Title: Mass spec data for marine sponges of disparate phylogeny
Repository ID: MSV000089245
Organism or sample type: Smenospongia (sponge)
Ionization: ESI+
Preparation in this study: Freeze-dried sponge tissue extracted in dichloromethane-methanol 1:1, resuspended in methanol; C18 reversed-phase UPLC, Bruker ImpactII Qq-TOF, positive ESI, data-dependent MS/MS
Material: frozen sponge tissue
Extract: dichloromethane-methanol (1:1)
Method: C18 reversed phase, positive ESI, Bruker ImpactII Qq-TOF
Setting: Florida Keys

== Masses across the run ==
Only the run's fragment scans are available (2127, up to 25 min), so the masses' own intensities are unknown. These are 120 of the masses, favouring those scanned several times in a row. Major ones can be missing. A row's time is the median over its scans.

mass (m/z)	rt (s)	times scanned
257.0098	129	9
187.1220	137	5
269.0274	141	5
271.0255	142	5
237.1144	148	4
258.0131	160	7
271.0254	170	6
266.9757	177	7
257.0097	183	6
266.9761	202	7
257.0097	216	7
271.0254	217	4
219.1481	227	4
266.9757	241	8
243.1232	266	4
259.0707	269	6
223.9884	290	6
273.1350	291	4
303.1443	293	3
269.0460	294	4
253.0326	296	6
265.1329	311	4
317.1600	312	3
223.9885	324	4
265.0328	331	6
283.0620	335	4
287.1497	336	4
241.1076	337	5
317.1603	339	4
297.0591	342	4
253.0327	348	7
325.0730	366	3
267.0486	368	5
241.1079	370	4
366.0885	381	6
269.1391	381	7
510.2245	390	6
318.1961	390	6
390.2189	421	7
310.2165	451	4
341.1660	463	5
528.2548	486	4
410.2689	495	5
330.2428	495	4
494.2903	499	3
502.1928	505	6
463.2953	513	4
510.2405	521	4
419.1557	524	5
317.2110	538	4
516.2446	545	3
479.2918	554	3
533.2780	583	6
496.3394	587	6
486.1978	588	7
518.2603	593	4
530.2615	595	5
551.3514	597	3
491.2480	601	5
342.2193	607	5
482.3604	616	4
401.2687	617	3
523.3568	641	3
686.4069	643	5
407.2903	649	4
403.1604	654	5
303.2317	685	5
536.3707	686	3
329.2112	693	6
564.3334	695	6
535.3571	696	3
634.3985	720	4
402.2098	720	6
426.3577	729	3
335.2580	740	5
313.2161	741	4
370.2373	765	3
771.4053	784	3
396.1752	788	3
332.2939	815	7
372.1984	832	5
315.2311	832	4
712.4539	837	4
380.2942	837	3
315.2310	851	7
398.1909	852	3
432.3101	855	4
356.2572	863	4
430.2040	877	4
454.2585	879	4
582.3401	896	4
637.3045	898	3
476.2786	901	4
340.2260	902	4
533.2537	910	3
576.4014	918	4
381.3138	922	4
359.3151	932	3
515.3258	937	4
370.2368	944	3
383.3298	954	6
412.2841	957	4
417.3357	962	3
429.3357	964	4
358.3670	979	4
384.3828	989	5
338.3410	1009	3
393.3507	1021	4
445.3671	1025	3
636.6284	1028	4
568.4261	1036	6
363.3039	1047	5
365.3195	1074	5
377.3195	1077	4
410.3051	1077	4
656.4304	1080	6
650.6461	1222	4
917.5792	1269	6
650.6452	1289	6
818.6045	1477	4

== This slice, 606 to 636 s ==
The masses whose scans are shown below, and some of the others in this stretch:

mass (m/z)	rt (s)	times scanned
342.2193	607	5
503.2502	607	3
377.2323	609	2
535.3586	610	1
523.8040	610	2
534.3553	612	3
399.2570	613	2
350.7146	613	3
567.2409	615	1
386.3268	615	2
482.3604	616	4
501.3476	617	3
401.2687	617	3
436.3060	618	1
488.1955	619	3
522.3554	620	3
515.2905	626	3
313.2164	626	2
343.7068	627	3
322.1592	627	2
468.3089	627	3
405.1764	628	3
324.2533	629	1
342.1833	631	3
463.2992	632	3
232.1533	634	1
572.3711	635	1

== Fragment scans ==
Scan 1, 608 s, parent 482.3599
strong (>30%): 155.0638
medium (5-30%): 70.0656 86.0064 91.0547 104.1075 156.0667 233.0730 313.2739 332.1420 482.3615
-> The ion is C24H53NO6P+. Much of the strong signal is not assigned to this ion.

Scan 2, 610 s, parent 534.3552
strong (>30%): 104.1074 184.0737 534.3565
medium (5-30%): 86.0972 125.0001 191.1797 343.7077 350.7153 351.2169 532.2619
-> Lipid: LPC 19:2 (C27H52NO7P, [M+H]+). The chain is known only by its carbons and double bonds.
Annotated peaks:
m/z 534.3565 precursor
m/z 184.0737 C5H15NO4P+
m/z 125.0001 C2H6O4P+
m/z 104.1074 C5H14NO+
m/z 86.0972 C5H12N+

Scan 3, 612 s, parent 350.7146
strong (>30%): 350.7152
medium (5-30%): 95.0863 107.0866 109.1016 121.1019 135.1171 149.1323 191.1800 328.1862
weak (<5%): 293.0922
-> Small ions: 149.1323 C11H17+, 135.1171 C10H15+, 121.1019 C9H13+, 109.1016 C8H13+, 107.0866 C8H11+, 95.0863 C7H11+. Formula: undetermined. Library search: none.

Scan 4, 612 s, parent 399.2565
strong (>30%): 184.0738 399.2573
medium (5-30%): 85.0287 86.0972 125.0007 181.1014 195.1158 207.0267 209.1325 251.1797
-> Small ions: 86.0972 C5H12N+, 85.0287 C4H5O2+. Formula: undetermined. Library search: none.

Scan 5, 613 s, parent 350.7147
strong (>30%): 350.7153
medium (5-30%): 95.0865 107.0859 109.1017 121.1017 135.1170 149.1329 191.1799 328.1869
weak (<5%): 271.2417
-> Small ions: 149.1329 C11H17+, 135.1170 C10H15+, 121.1017 C9H13+, 109.1017 C8H13+, 107.0859 C8H11+, 95.0865 C7H11+. Formula: undetermined. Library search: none.

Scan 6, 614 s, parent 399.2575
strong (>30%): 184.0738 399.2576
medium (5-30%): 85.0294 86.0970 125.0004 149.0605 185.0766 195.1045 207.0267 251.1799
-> Small ions: 86.0970 C5H12N+, 85.0294 C4H5O2+. Formula: undetermined. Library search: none.

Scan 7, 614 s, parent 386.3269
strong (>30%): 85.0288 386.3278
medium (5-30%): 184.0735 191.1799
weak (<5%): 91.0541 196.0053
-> Tentative composition C22H44NO4+. This scan alone may not settle the call.
Annotated peaks:
m/z 386.3278 precursor
m/z 91.0541 C7H7+
m/z 85.0288 C4H5O2+

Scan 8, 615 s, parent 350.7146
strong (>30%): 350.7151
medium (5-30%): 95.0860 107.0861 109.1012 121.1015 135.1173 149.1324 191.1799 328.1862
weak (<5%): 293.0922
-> Small ions: 149.1324 C11H17+, 135.1173 C10H15+, 121.1015 C9H13+, 109.1012 C8H13+, 107.0861 C8H11+, 95.0860 C7H11+. Formula: undetermined. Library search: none.

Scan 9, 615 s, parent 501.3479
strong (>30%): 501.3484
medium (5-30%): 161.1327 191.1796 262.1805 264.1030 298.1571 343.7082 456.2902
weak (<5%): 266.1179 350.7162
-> Losses from the precursor: C2H7N to 456.2902. Small ions: 161.1327 C12H17+. Tentative formulas, best first: C33H45N2O2+, score 0.12. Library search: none.

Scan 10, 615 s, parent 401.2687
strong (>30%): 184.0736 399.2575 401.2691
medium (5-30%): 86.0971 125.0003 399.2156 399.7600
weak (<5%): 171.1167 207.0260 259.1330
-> Small ions: 171.1167 C13H15+, 86.0971 C5H12N+. Formula: undetermined. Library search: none.

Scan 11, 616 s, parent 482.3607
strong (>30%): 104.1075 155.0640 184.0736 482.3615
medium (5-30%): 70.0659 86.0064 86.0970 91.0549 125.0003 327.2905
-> Probably LPC O-16:0, C24H52NO6P, as [M+H]+.
Annotated peaks:
m/z 482.3615 precursor
m/z 327.2905 C20H39O3+
m/z 184.0736 C5H15NO4P+
m/z 125.0003 C2H6O4P+
m/z 104.1075 C5H14NO+
m/z 91.0549 C7H7+
m/z 86.0970 C5H12N+
m/z 70.0659 C4H8N+

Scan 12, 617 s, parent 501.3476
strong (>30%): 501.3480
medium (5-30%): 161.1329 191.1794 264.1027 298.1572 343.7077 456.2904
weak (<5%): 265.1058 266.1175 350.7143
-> Losses from the precursor: C2H7N to 456.2904. Small ions: 161.1329 C12H17+. Formula: undetermined. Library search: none.

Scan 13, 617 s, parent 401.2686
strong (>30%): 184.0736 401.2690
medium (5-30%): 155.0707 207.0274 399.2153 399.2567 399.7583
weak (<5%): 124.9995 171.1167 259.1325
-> Small ions: 171.1167 C13H15+, 155.0707 C8H11O3+. Formula: undetermined. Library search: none.

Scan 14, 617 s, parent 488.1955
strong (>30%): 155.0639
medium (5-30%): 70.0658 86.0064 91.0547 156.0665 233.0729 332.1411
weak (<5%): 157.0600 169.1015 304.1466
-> Small ions: 91.0547 C7H7+, 70.0658 C4H8N+. Formula: undetermined. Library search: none.

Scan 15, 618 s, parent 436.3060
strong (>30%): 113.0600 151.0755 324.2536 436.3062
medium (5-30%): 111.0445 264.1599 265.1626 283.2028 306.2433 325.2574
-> Tentative composition C25H42NO5+.
Annotated peaks:
m/z 436.3062 precursor
m/z 324.2536 C19H34NO3+ loss of C6H8O2
m/z 306.2433 C19H32NO2+ loss of C6H10O3
m/z 264.1599 C15H22NO3+ loss of C10H20O2
m/z 151.0755 C9H11O2+
m/z 113.0600 C6H9O2+
m/z 111.0445 C6H7O2+

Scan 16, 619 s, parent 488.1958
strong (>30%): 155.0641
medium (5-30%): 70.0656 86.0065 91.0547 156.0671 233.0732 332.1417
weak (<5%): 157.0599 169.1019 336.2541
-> Small ions: 91.0547 C7H7+, 70.0656 C4H8N+. Formula: undetermined. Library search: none.

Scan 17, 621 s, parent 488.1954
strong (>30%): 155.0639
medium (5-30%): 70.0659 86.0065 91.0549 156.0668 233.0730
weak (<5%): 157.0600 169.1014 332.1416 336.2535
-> Small ions: 91.0549 C7H7+, 70.0659 C4H8N+. Formula: undetermined. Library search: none.

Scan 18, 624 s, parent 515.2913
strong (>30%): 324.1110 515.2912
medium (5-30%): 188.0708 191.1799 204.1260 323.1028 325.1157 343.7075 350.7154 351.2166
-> Formula: undetermined. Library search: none.

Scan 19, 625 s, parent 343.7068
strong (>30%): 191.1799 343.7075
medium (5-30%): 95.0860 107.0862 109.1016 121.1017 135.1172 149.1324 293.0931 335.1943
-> Small ions: 135.1172 C10H15+, 121.1017 C9H13+, 109.1016 C8H13+, 107.0862 C8H11+, 95.0860 C7H11+. Formula: undetermined. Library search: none.

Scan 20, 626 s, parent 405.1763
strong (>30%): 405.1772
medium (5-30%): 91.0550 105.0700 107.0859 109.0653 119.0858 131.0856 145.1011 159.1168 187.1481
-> Tentative formulas, best first: C18H29O10+, score 0.51; C19H25N4O6+, score 0.12. Top candidate: [M+H]+ of C18H28O10. If C18H29O10+: assigned ions: 187.1481 C14H19+, 159.1168 C12H15+, 145.1011 C11H13+, 131.0856 C10H11+, 119.0858 C9H11+, 109.0653 C7H9O+, 107.0859 C8H11+, 105.0700 C8H9+, 91.0550 C7H7+. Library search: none.

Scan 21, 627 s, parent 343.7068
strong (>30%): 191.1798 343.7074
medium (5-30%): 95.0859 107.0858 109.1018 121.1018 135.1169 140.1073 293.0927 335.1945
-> Small ions: 135.1169 C10H15+, 121.1018 C9H13+, 109.1018 C8H13+, 107.0858 C8H11+, 95.0859 C7H11+. Formula: undetermined. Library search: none.

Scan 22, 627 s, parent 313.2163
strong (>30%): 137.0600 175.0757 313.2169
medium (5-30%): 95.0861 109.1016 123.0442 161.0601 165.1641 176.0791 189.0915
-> The ion is C21H29O2+.
Annotated peaks:
m/z 313.2169 precursor
m/z 189.0915 C12H13O2+ loss of C9H16
m/z 175.0757 C11H11O2+ loss of C10H18
m/z 165.1641 C12H21+ loss of C9H8O2
m/z 161.0601 C10H9O2+ loss of C11H20
m/z 137.0600 C8H9O2+ loss of C13H20
m/z 123.0442 C7H7O2+ loss of C14H22
m/z 109.1016 C8H13+
m/z 95.0861 C7H11+

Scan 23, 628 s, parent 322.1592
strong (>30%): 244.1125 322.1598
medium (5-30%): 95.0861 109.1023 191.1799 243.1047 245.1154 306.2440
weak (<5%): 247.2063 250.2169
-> Ion C24H20N+, likely [M+H]+ of C24H19N; structure open.
Annotated peaks:
m/z 322.1598 precursor
m/z 244.1125 C18H14N+ loss of C6H6
m/z 95.0861 C7H11+
Ranked candidates:
2-tritylpyridine, c1ccc(C(c2ccccc2)(c2ccccc2)c2ccccn2)cc1 as [M+H]+ (0.18)
tetraphenylazanium, c1ccc([N+](c2ccccc2)(c2ccccc2)c2ccccc2)cc1 as [M]+ (0.03)
not listed (0.79)

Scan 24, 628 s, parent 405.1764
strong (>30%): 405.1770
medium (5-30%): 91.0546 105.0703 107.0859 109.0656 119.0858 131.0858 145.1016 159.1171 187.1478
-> Tentative formulas, best first: C18H29O10+, score 0.53; C19H25N4O6+, score 0.30. Top candidate: [M+H]+ of C18H28O10. If C18H29O10+: assigned ions: 187.1478 C14H19+, 159.1171 C12H15+, 145.1016 C11H13+, 131.0858 C10H11+, 119.0858 C9H11+, 109.0656 C7H9O+, 107.0859 C8H11+, 105.0703 C8H9+, 91.0546 C7H7+. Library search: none.

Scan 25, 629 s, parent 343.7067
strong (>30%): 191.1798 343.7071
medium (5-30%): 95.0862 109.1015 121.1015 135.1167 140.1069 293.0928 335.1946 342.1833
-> Small ions: 135.1167 C10H15+, 121.1015 C9H13+, 109.1015 C8H13+, 95.0862 C7H11+. Formula: undetermined. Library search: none.

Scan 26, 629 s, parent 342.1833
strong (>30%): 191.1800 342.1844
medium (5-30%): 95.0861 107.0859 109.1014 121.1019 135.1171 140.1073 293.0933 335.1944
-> Small ions: 135.1171 C10H15+, 121.1019 C9H13+, 109.1014 C8H13+, 107.0859 C8H11+, 95.0861 C7H11+. Tentative formulas, best first: C16H28N3O3S+, score 0.18. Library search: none.

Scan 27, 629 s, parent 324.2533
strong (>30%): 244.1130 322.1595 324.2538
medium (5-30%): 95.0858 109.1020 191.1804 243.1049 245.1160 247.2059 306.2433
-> Tentative composition C19H34NO3+. Much of the strong signal is not assigned to this ion.

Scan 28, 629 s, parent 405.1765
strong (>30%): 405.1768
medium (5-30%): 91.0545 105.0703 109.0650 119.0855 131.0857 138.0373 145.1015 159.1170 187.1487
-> Small ions: 159.1170 C12H15+, 145.1015 C11H13+, 131.0857 C10H11+, 119.0855 C9H11+, 105.0703 C8H9+, 91.0545 C7H7+. Tentative formulas, best first: C18H29O10+, score 0.48; C19H25N4O6+, score 0.14. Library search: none.

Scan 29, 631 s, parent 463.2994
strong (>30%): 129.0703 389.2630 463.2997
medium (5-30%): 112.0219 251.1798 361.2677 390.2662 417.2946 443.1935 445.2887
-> Ion C26H43N2O3S+, likely [M+H]+ of C26H42N2O3S; structure open.
Annotated peaks:
m/z 463.2997 precursor
m/z 445.2887 C26H41N2O2S+ loss of H2O
m/z 417.2946 C25H41N2OS+ loss of CH2O2
m/z 389.2630 C23H37N2OS+ loss of C3H6O2
m/z 361.2677 C22H37N2S+ loss of C4H6O3
m/z 129.0703 C10H9+
m/z 112.0219 C5H6NS+

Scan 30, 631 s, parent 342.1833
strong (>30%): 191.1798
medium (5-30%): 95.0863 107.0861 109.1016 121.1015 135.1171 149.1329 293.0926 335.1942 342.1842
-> Small ions: 149.1329 C11H17+, 135.1171 C10H15+, 121.1015 C9H13+, 109.1016 C8H13+, 107.0861 C8H11+, 95.0863 C7H11+. Tentative formulas, best first: C16H28N3O3S+, score 0.19. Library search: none.

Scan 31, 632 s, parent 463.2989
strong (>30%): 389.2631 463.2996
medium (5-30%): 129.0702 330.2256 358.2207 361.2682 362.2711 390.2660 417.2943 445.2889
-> Ion C26H43N2O3S+, likely [M+H]+ of C26H42N2O3S; structure open.
Annotated peaks:
m/z 463.2996 precursor
m/z 445.2889 C26H41N2O2S+ loss of H2O
m/z 417.2943 C25H41N2OS+ loss of CH2O2
m/z 389.2631 C23H37N2OS+ loss of C3H6O2
m/z 361.2682 C22H37N2S+ loss of C4H6O3
m/z 358.2207 C22H32NOS+ loss of C4H11NO2
m/z 330.2256 C21H32NS+ loss of C5H11NO3
m/z 129.0702 C10H9+

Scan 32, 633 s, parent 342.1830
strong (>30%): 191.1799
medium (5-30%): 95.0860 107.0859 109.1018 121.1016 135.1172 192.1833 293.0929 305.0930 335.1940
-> Small ions: 135.1172 C10H15+, 121.1016 C9H13+, 109.1018 C8H13+, 107.0859 C8H11+, 95.0860 C7H11+. Formula: undetermined. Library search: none.

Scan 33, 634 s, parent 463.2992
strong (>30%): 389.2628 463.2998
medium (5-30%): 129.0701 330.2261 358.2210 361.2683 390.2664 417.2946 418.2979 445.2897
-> Ion C26H43N2O3S+, likely [M+H]+ of C26H42N2O3S; structure open.
Annotated peaks:
m/z 463.2998 precursor
m/z 445.2897 C26H41N2O2S+ loss of H2O
m/z 417.2946 C25H41N2OS+ loss of CH2O2
m/z 389.2628 C23H37N2OS+ loss of C3H6O2
m/z 361.2683 C22H37N2S+ loss of C4H6O3
m/z 358.2210 C22H32NOS+ loss of C4H11NO2
m/z 330.2261 C21H32NS+ loss of C5H11NO3
m/z 129.0701 C10H9+

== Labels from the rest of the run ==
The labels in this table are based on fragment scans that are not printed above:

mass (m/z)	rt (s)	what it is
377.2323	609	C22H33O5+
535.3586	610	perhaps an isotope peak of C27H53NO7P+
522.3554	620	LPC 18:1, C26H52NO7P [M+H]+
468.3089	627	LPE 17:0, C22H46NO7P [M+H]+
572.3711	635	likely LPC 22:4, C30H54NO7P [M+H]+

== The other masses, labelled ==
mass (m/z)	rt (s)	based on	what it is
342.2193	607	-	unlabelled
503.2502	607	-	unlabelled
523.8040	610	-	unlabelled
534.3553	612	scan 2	LPC 19:2, C27H52NO7P [M+H]+
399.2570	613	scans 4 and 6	unlabelled
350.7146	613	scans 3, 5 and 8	unlabelled
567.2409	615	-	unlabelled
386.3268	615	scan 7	tentatively C22H44NO4+
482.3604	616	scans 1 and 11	likely LPC O-16:0, C24H52NO6P [M+H]+
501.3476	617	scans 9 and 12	unlabelled
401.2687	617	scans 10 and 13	unlabelled
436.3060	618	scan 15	tentatively C25H42NO5+
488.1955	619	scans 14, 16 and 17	unlabelled
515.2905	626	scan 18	unlabelled
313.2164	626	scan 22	C21H29O2+
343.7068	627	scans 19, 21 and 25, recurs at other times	unlabelled (perhaps background, or a peak's tail)
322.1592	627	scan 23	probably C24H19N [M+H]+
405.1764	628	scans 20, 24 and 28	unlabelled
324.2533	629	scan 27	tentatively C19H34NO3+ (the spectrum may be mixed)
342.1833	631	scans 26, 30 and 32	unlabelled
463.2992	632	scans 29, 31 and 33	probably C26H42N2O3S [M+H]+
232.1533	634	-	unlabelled